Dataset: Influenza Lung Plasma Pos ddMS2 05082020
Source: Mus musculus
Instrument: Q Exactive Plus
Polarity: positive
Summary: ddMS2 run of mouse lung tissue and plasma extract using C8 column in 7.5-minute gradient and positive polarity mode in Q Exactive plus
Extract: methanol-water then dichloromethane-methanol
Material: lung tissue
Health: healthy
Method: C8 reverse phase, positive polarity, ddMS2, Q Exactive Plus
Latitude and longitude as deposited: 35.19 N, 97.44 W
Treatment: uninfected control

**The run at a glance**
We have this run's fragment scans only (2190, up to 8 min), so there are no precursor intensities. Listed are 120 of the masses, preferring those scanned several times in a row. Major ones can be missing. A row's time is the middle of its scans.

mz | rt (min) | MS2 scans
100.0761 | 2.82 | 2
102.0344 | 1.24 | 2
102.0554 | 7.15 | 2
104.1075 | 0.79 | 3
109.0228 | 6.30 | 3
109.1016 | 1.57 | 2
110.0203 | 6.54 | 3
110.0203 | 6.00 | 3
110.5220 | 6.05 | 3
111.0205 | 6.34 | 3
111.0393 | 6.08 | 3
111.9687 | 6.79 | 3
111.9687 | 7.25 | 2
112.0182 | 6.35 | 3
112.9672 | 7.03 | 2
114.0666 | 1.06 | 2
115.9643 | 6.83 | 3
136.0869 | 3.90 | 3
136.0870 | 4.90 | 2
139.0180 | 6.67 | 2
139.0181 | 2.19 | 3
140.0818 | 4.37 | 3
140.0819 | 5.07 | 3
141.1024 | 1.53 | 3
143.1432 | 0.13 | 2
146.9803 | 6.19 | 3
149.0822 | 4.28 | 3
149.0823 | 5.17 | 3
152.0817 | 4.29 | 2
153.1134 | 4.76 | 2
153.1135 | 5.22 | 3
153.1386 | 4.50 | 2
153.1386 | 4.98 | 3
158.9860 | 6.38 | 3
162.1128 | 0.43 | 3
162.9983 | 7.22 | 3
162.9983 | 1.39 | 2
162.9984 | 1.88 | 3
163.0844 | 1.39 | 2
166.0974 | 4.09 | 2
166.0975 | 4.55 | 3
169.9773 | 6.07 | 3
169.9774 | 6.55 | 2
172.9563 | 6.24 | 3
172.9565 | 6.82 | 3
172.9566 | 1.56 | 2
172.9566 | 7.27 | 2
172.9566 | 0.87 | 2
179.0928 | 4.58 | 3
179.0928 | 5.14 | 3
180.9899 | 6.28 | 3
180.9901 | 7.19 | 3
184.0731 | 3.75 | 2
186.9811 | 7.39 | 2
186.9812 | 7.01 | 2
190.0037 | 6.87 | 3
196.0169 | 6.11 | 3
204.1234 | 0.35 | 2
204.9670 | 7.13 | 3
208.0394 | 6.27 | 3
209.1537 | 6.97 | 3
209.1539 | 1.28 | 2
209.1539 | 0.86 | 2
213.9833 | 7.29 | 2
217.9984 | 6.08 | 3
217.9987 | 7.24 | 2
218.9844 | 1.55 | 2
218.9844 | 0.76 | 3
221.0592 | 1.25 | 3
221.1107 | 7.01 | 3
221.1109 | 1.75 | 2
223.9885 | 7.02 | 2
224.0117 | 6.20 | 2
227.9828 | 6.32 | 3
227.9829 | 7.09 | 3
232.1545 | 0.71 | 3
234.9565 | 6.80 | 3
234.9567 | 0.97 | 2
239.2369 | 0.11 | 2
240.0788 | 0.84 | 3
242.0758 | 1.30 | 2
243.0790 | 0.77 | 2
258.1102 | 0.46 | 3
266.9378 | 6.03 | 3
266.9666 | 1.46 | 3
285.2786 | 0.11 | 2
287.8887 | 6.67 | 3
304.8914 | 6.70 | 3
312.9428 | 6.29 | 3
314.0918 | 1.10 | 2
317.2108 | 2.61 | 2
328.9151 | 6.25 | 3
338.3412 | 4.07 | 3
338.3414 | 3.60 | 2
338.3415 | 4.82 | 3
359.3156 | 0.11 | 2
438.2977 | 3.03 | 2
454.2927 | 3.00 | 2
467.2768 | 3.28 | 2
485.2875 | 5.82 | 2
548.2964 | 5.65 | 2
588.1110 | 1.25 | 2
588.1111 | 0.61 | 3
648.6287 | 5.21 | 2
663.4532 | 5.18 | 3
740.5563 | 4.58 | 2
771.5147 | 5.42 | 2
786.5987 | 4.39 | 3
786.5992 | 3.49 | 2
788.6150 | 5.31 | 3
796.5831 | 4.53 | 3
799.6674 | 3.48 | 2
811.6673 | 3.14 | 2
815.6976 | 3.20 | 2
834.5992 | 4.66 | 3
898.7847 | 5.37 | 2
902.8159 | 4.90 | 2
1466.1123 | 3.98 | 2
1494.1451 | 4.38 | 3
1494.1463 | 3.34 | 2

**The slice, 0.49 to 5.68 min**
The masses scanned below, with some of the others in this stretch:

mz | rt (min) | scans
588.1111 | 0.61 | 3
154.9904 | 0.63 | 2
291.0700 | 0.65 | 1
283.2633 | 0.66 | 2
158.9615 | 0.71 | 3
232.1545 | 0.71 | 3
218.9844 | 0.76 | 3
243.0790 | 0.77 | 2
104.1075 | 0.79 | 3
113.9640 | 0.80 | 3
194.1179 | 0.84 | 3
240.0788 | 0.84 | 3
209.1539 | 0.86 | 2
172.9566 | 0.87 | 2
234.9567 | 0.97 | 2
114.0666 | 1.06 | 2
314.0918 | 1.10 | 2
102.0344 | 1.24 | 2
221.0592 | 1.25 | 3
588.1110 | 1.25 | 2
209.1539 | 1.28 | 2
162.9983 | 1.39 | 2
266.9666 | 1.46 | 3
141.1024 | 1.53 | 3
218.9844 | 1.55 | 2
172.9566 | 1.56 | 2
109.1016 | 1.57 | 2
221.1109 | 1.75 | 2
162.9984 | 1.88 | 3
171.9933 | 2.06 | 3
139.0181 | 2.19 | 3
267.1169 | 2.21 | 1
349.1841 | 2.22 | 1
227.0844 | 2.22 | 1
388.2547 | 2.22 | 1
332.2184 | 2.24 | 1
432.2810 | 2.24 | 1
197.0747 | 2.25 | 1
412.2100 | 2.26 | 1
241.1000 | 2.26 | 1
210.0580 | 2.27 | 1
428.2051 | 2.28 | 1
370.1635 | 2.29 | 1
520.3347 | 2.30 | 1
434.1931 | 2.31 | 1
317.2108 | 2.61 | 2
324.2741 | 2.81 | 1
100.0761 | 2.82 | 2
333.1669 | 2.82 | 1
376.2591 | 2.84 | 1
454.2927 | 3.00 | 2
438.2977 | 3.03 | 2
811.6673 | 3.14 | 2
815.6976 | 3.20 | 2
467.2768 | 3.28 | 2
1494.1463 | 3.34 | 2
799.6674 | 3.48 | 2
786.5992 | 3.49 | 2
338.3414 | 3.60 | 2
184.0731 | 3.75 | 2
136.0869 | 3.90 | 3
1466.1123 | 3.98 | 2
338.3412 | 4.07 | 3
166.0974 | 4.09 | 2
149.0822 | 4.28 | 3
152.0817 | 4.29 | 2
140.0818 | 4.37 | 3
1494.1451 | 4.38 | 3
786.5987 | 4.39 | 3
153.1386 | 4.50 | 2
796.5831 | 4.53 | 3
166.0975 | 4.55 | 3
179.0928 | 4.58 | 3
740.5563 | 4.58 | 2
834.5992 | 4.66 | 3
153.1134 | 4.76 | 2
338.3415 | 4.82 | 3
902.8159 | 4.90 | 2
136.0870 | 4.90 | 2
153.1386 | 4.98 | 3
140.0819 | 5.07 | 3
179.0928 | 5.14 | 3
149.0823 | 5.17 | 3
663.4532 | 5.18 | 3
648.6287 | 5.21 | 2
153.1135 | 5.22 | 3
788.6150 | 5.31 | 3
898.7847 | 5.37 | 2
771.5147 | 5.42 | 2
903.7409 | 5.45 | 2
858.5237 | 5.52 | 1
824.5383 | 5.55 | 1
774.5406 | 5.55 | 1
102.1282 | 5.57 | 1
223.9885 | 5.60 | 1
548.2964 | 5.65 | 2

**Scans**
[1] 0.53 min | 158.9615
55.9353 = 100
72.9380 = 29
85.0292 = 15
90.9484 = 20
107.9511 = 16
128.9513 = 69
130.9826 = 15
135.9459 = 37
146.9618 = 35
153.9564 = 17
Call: Reads as salt cluster ion. Confidence 0.80.

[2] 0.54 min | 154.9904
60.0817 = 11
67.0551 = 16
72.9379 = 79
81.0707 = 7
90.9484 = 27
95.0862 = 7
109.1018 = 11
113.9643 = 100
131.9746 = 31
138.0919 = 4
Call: Reads as inorganic or metal-containing ion. Confidence 0.80.

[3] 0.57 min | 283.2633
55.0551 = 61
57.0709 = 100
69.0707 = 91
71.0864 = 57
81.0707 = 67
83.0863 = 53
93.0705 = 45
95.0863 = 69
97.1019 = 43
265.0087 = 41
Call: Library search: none. No formula scored well. Small ions: 97.1019 C7H13+, 95.0863 C7H11+, 83.0863 C6H11+, 81.0707 C6H9+, 71.0864 C5H11+, 69.0707 C5H9+, 57.0709 C4H9+, 55.0551 C4H7+.

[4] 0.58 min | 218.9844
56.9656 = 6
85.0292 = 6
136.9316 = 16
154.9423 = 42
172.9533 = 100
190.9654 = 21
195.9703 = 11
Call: Reads as inorganic or metal-containing ion. Confidence 0.80.

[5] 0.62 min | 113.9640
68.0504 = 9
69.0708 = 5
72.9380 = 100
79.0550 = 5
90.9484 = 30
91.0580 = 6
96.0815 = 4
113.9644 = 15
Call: Reads as iron adduct ion (FeC2H4NO+). Confidence 0.97.

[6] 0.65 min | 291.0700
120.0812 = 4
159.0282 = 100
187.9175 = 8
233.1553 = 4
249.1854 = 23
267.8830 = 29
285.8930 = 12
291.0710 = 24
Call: Likely Inosine, O=c1nc[nH]c2c1ncn2C1OC(CO)C(O)C1O (C10H12N4O5, [M+Na]+). Confidence 0.77.
Peaks: 120.0812 C8H10N+; 159.0282 C5H4N4NaO+; 291.0710 precursor
Possible structures for C10H12N4O5 [M+Na]+ (probability): 77% Inosine, O=c1nc[nH]c2c1ncn2C1OC(CO)C(O)C1O; 4% Allopurinol riboside, OCC1OC(n2ncc3c(O)ncnc32)C(O)C1O; 19% not listed

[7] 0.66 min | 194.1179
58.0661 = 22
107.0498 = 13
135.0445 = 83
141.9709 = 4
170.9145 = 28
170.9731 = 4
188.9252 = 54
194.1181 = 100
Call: [M]+ of C11H16NO2; a weak lead is (4-carboxyphenyl)methyl-trimethylazanium, C[N+](C)(C)Cc1ccc(C(=O)O)cc1 or something close to it. Confidence 0.51.
Peaks: 58.0661 C3H8N+; 107.0498 C7H7O+ loss of C4H9NO; 135.0445 C8H7O2+ loss of C3H9N; 194.1181 precursor
Possible structures for C11H16NO2 [M]+ (probability): 45% (4-carboxyphenyl)methyl-trimethylazanium, C[N+](C)(C)Cc1ccc(C(=O)O)cc1; 3% (3-carboxyphenyl)methyl-trimethylazanium, C[N+](C)(C)Cc1cccc(C(=O)O)c1; 52% not listed

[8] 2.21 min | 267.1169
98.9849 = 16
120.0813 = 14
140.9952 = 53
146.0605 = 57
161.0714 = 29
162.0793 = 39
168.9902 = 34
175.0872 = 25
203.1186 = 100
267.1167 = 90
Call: Ion formula probably C13H19N2O2S+. A better scan would help confirm this. Confidence 0.72.
Peaks: 120.0813 C8H10N+; 146.0605 C9H8NO+; 161.0714 C9H9N2O+; 162.0793 C9H10N2O+•; 175.0872 C10H11N2O+ loss of C3H8OS; 203.1186 C12H15N2O+ loss of CH4OS; 267.1167 precursor

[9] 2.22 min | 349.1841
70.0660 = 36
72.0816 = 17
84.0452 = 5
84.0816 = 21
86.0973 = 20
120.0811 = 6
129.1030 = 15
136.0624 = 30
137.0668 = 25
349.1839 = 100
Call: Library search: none. No formula scored well. Small ions: 129.1030 C6H13N2O+, 120.0811 C8H10N+, 86.0973 C5H12N+, 84.0816 C5H10N+, 84.0452 C4H6NO+, 72.0816 C4H10N+, 70.0660 C4H8N+.

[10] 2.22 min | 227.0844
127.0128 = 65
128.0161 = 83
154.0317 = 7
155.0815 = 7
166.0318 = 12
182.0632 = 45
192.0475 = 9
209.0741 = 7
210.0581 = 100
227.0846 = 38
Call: Reads as iron adduct ion (FeC9H19N2O+). Confidence 0.84.

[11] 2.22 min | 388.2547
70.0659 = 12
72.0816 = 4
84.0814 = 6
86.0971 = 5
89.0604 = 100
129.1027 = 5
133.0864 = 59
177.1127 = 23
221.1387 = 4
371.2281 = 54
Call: Likely Octaethylene glycol, OCCOCCOCCOCCOCCOCCOCCOCCO (C16H34O9, [M+NH4]+). Confidence 0.89.
Peaks: 89.0604 C4H9O2+ (piece *CCOCCO); 133.0864 C6H13O3+ (piece *CCOCCOCCO); 177.1127 C8H17O4+ (piece *CCOCCOCCOCCO); 371.2281 C16H35O9+ loss of NH3
Possible structures for C16H34O9 [M+NH4]+ (probability): 89% Octaethylene glycol, OCCOCCOCCOCCOCCOCCOCCOCCO; 11% not listed

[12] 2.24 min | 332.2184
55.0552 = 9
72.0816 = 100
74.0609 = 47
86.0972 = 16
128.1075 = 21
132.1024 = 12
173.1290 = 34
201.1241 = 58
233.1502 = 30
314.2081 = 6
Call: Likely formula C15H29N3O5 ([M+H]+, ion C15H30N3O5+). Confidence 0.97.
Peaks: 55.0552 C4H7+; 72.0816 C4H10N+; 74.0609 C3H8NO+; 86.0972 C5H12N+; 128.1075 C7H14NO+; 132.1024 C6H14NO2+; 173.1290 C8H17N2O2+; 201.1241 C9H17N2O3+; 233.1502 C10H21N2O4+ loss of C5H9NO; 314.2081 C15H28N3O4+ loss of H2O
Possible structures for C15H29N3O5 [M+H]+ (probability): 7% Leu-Thr-Val, CC(C)CC(N)C(=O)NC(C(=O)NC(C(=O)O)C(C)C)C(C)O; 7% Val-Thr-Leu, CC(C)CC(NC(=O)C(NC(=O)C(N)C(C)C)C(C)O)C(=O)O; 86% not listed

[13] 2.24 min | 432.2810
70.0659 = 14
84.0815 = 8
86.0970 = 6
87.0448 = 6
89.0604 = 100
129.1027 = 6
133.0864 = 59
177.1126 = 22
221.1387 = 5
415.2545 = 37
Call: Likely Nonaethylene glycol, OCCOCCOCCOCCOCCOCCOCCOCCOCCO (C18H38O10, [M+NH4]+). Confidence 0.86.
Peaks: 87.0448 C4H7O2+; 89.0604 C4H9O2+ (piece *CCOCCO); 133.0864 C6H13O3+ (piece *CCOCCOCCO); 177.1126 C8H17O4+ (piece *CCOCCOCCOCCO); 221.1387 C10H21O5+ (piece *CCOCCOCCOCCOCCO); 415.2545 C18H39O10+ loss of NH3
Possible structures for C18H38O10 [M+NH4]+ (probability): 86% Nonaethylene glycol, OCCOCCOCCOCCOCCOCCOCCOCCOCCO; 14% not listed

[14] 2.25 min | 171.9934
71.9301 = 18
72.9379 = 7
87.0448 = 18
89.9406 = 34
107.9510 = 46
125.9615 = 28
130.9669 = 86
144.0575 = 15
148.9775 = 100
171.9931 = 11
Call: Reads as inorganic or metal-containing ion. Confidence 0.80.

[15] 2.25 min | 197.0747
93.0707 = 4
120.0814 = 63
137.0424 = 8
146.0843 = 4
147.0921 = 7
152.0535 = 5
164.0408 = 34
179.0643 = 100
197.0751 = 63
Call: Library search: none. Formula candidates: C9H13N2OS+ 0.82. The first would be C9H12N2OS as [M+H]+. Assuming C9H13N2OS+: assigned ions: 179.0643 C9H11N2S+, 152.0535 C8H10NS+, 147.0921 C9H11N2+, 137.0424 C8H9S+, 120.0814 C8H10N+, 93.0707 C7H9+. Mass differences fit H2O to 179.0643.

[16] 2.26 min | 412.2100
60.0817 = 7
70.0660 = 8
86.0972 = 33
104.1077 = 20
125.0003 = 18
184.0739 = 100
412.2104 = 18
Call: Tentatively the lipid LPC 9:1;O (C17H34NO8P, [M+H]+). Confidence 0.75.
Peaks: 60.0817 C3H10N+; 70.0660 C4H8N+; 86.0972 C5H12N+; 104.1077 C5H14NO+; 125.0003 C2H6O4P+; 184.0739 C5H15NO4P+; 412.2104 precursor

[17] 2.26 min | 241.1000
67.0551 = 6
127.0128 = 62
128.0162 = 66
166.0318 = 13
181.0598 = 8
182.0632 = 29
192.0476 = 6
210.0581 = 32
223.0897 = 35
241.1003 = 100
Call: Reads as iron adduct ion (FeC10H21N2O+). Confidence 0.90.

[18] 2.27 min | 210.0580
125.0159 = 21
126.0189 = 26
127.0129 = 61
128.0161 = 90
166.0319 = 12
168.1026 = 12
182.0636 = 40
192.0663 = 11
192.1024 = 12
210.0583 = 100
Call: Reads as iron adduct ion (FeC9H16NO+). Confidence 0.59.

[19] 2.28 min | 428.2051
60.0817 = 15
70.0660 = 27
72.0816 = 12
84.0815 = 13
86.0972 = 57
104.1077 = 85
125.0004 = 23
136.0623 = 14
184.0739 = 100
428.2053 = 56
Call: Likely the lipid LPC 9:1;O2 (C17H34NO9P, [M+H]+). Confidence 0.76.
Peaks: 60.0817 C3H10N+; 70.0660 C4H8N+; 72.0816 C4H10N+; 84.0815 C5H10N+; 86.0972 C5H12N+; 104.1077 C5H14NO+; 125.0004 C2H6O4P+; 184.0739 C5H15NO4P+; 428.2053 precursor

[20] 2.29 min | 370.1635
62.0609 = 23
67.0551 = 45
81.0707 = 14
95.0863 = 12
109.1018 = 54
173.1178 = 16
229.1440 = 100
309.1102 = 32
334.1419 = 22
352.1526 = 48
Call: Tentatively the lipid LPE 9:1;O (C14H28NO8P, [M+H]+). Confidence 0.93.
Peaks: 62.0609 C2H8NO+; 67.0551 C5H7+; 81.0707 C6H9+; 95.0863 C7H11+; 109.1018 C8H13+; 173.1178 C9H17O3+; 229.1440 C12H21O4+; 309.1102 C12H22O7P+ loss of C2H7NO; 334.1419 C14H25NO6P+ loss of 2 H2O; 352.1526 C14H27NO7P+ loss of H2O

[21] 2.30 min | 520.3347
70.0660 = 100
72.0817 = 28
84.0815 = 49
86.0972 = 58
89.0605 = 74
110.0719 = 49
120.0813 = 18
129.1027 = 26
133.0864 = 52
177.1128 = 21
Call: Ion formula probably C22H50NO12+. Confidence 0.81. Likely class: Organooxygen compounds.
Peaks: 89.0605 C4H9O2+; 133.0864 C6H13O3+; 177.1128 C8H17O4+

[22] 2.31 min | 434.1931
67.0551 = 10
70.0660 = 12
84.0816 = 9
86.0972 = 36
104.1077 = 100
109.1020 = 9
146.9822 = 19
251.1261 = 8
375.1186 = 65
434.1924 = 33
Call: Elutes with scan 16, and together they fit one molecule, C17H34NO8P, as [M+H]+ there and [M+Na]+ here. Tentatively the lipid LPC 9:1;O (C17H34NO8P, [M+Na]+). Confidence 0.51.
Peaks: 67.0551 C5H7+; 70.0660 C4H8N+; 84.0816 C5H10N+; 86.0972 C5H12N+; 104.1077 C5H14NO+; 109.1020 C8H13+; 146.9822 C2H5NaO4P+; 251.1261 C12H20NaO4+; 375.1186 C14H25NaO8P+ loss of C3H9N; 434.1924 precursor

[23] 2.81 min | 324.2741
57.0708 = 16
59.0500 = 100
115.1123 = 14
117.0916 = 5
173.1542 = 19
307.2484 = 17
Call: Likely formula C16H34O5 ([M+NH4]+, ion C16H38NO5+). Confidence 0.98.
Peaks: 57.0708 C4H9+; 59.0500 C3H7O+; 115.1123 C7H15O+; 117.0916 C6H13O2+; 173.1542 C10H21O2+; 307.2484 C16H35O5+ loss of NH3

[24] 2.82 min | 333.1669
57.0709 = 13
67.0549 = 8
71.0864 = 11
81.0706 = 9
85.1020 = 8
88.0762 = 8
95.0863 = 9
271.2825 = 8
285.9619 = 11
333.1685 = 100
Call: Ion formula probably C17H26NaO5+. Confidence 0.65.
Peaks: 57.0709 C4H9+; 67.0549 C5H7+; 71.0864 C5H11+; 81.0706 C6H9+; 85.1020 C6H13+; 95.0863 C7H11+; 333.1685 precursor

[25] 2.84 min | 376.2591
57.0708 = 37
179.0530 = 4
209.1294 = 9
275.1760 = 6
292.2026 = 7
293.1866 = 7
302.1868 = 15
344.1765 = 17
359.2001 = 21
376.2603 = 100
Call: Tentatively CC(C)(C)C(=O)Nc1cc(NC(=O)C(C)(C)C)cc(NC(=O)C(C)(C)C)c1 (C21H33N3O3, [M+H]+). Confidence 0.50.
Peaks: 57.0708 C4H9+; 209.1294 C11H17N2O2+; 275.1760 C16H23N2O2+; 292.2026 C16H26N3O2+ loss of C5H8O; 293.1866 C16H25N2O3+ loss of C5H9N; 302.1868 C17H24N3O2+ loss of C4H10O; 376.2603 precursor
Possible structures for C21H33N3O3 [M+H]+ (probability): 50% CC(C)(C)C(=O)Nc1cc(NC(=O)C(C)(C)C)cc(NC(=O)C(C)(C)C)c1; 7% CC(C)(C)C(=O)Nc1cccc(NC(=O)C(C)(C)C)c1NC(=O)C(C)(C)C; 5% CC(C)(C)C(=O)Nc1ccc(NC(=O)C(C)(C)C)c(NC(=O)C(C)(C)C)c1; 38% not listed

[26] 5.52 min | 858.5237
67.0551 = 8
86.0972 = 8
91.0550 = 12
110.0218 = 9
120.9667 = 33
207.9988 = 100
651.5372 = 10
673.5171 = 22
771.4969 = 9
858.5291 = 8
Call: Likely the lipid PS 40:6 (C46H78NO10P, [M+Na]+). Another ion of the same compound would help confirm this. Confidence 0.84.
Peaks: 67.0551 C5H7+; 86.0972 C5H12N+; 91.0550 C7H7+; 110.0218 C3H5NNaO2+; 207.9988 C3H8NNaO6P+; 771.4969 C43H73NaO8P+ loss of C3H5NO2; 858.5291 precursor

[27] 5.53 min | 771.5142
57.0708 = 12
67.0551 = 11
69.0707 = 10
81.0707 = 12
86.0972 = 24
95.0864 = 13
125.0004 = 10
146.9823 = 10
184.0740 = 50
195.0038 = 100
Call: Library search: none. No formula scored well. Small ions: 95.0864 C7H11+, 86.0972 C5H12N+, 81.0707 C6H9+, 69.0707 C5H9+, 67.0551 C5H7+, 57.0708 C4H9+.

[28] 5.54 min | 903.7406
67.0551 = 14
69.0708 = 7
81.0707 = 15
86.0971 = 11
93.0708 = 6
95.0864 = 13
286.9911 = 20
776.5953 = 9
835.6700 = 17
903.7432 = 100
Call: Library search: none. No formula scored well. Small ions: 95.0864 C7H11+, 93.0708 C7H9+, 86.0971 C5H12N+, 81.0707 C6H9+, 69.0708 C5H9+, 67.0551 C5H7+.

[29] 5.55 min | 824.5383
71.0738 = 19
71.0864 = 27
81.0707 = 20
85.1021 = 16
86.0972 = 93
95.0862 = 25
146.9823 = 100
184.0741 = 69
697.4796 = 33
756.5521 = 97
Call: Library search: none. No formula scored well. Small ions: 95.0862 C7H11+, 86.0972 C5H12N+, 85.1021 C6H13+, 81.0707 C6H9+, 71.0864 C5H11+.

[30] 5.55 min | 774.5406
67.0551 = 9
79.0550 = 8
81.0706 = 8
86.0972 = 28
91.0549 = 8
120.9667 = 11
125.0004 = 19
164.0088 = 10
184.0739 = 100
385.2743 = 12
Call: Likely formula C45H76NO7P ([M+H]+, ion C45H77NO7P+). Confidence 0.86.
Peaks: 67.0551 C5H7+; 79.0550 C6H7+; 81.0706 C6H9+; 86.0972 C5H12N+; 91.0549 C7H7+; 125.0004 C2H6O4P+; 184.0739 C5H15NO4P+

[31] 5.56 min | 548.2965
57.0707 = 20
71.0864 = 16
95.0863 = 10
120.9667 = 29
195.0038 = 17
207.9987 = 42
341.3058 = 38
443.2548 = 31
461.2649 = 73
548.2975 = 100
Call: Ion formula C24H48NNaO9P+; adduct and structure open. Confidence 0.98. Likely class: Glycerophospholipids.
Peaks: 57.0707 C4H9+; 71.0864 C5H11+; 95.0863 C7H11+; 195.0038 C3H9NaO6P+; 207.9987 C3H8NNaO6P+; 341.3058 C21H41O3+; 443.2548 C21H41NaO6P+; 548.2975 precursor

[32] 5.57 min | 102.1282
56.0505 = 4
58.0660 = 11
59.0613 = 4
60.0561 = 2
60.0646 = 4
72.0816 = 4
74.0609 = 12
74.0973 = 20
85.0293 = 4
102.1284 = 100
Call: Likely Triethylamine, CCN(CC)CC (C6H15N, [M+H]+). Confidence 0.74.
Peaks: 58.0660 C3H8N+ loss of C3H8; 72.0816 C4H10N+ loss of C2H6; 74.0973 C4H12N+ loss of C2H4; 102.1284 precursor
Possible structures for C6H15N [M+H]+ (probability): 74% Triethylamine, CCN(CC)CC; 26% not listed

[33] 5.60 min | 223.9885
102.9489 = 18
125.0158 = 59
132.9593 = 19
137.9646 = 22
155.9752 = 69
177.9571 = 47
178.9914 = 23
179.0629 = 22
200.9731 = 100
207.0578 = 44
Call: Reads as inorganic or metal-containing ion. Confidence 0.80.

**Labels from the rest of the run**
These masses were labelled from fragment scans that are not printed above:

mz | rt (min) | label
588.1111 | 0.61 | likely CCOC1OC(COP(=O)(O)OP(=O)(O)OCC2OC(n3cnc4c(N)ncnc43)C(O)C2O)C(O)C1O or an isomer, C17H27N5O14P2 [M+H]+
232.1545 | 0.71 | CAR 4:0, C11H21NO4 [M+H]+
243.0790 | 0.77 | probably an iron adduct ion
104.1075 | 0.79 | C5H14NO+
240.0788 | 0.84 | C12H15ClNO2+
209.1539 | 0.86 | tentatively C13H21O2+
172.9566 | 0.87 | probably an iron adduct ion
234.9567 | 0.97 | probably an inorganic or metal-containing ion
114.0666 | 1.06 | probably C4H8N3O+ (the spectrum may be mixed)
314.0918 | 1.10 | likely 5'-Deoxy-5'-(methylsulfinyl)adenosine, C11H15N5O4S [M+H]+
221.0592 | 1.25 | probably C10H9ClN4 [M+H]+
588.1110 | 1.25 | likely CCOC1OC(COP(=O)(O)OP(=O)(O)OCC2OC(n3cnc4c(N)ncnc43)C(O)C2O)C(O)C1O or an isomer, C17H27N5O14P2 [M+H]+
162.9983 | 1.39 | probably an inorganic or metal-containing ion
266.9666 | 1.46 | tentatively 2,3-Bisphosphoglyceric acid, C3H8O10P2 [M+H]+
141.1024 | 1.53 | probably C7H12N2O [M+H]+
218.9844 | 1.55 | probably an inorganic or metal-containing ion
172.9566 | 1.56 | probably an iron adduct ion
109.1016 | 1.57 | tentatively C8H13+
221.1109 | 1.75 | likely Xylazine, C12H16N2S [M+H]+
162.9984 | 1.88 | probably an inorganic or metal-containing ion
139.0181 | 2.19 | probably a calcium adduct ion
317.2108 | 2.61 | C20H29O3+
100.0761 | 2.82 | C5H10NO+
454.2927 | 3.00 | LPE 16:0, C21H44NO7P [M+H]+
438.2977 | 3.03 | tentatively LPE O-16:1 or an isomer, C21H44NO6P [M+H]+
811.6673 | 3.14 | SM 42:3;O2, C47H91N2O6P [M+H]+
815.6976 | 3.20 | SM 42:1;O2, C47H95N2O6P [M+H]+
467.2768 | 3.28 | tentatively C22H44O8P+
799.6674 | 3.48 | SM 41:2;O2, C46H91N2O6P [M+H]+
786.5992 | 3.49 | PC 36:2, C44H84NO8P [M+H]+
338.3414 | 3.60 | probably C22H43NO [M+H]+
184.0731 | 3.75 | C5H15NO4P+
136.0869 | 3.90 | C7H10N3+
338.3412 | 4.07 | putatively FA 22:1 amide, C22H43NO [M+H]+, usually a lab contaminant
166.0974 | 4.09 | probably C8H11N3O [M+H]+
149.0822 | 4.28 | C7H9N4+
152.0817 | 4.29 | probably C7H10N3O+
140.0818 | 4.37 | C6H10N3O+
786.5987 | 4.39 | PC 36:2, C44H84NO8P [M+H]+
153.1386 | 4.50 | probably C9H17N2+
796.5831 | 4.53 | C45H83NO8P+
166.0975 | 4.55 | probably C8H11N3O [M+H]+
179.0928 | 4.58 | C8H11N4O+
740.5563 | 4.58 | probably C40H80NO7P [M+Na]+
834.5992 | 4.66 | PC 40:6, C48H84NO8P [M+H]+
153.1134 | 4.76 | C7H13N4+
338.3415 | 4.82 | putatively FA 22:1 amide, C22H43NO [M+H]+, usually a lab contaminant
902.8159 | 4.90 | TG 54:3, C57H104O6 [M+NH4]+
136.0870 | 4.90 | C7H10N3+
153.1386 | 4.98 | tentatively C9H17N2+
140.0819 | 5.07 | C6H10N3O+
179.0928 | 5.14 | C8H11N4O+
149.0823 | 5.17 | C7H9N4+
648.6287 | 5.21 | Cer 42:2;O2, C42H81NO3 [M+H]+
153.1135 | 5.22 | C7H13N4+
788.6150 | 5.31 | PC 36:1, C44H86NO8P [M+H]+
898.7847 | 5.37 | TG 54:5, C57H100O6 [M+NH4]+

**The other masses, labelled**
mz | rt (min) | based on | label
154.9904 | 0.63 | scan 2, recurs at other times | probably an inorganic or metal-containing ion (perhaps background, or a peak's tail)
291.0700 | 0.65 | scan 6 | likely Inosine, C10H12N4O5 [M+Na]+
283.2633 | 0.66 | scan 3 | unknown
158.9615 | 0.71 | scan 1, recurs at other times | probably a salt cluster ion (perhaps background, or a peak's tail)
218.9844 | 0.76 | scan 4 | probably an inorganic or metal-containing ion
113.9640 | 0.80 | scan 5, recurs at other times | probably an iron adduct ion (perhaps background, or a peak's tail)
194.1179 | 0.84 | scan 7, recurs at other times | tentatively (4-carboxyphenyl)methyl-trimethylazanium or an isomer, C11H16NO2 [M]+, usually a lab contaminant (perhaps background, or a peak's tail)
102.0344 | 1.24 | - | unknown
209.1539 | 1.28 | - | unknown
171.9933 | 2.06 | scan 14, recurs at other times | probably an inorganic or metal-containing ion (perhaps background, or a peak's tail)
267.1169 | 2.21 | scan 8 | tentatively C13H19N2O2S+
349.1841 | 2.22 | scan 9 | unknown
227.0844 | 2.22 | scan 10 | probably an iron adduct ion
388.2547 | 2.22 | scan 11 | likely Octaethylene glycol, C16H34O9 [M+NH4]+, usually a lab contaminant
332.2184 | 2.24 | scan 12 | probably C15H29N3O5 [M+H]+
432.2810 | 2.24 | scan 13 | likely Nonaethylene glycol, C18H38O10 [M+NH4]+, usually a lab contaminant
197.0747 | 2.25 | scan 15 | unknown
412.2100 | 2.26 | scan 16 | tentatively LPC 9:1;O, C17H34NO8P [M+H]+
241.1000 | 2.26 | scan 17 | probably an iron adduct ion
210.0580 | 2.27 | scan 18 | probably an iron adduct ion
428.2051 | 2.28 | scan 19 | likely LPC 9:1;O2, C17H34NO9P [M+H]+
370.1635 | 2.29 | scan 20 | tentatively LPE 9:1;O, C14H28NO8P [M+H]+
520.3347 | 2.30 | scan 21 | tentatively C22H50NO12+
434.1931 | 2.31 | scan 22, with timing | probably [M+Na]+ of the molecule that gives 412.2100 (tentatively LPC 9:1;O)
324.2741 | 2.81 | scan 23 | probably C16H34O5 [M+NH4]+
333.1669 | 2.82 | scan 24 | tentatively C17H26NaO5+
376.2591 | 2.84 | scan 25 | tentatively CC(C)(C)C(=O)Nc1cc(NC(=O)C(C)(C)C)cc(NC(=O)C(C)(C)C)c1, C21H33N3O3 [M+H]+, usually a lab contaminant
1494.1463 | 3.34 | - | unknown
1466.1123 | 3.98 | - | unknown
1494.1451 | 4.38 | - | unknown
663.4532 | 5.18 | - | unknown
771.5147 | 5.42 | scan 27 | unknown
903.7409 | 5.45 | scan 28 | unknown
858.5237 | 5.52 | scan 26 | likely PS 40:6, C46H78NO10P [M+Na]+
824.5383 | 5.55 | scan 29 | unknown
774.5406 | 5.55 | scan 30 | probably C45H76NO7P [M+H]+
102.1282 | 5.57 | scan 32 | likely Triethylamine, C6H15N [M+H]+, usually a lab contaminant
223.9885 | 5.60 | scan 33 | probably an inorganic or metal-containing ion
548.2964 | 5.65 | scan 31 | C24H48NNaO9P+

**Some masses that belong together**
- At 2.26 min, 2 masses probably come from one molecule, tentatively LPC 9:1;O (C17H34NO8P): 412.2100 [M+H]+ and 434.1931 [M+Na]+.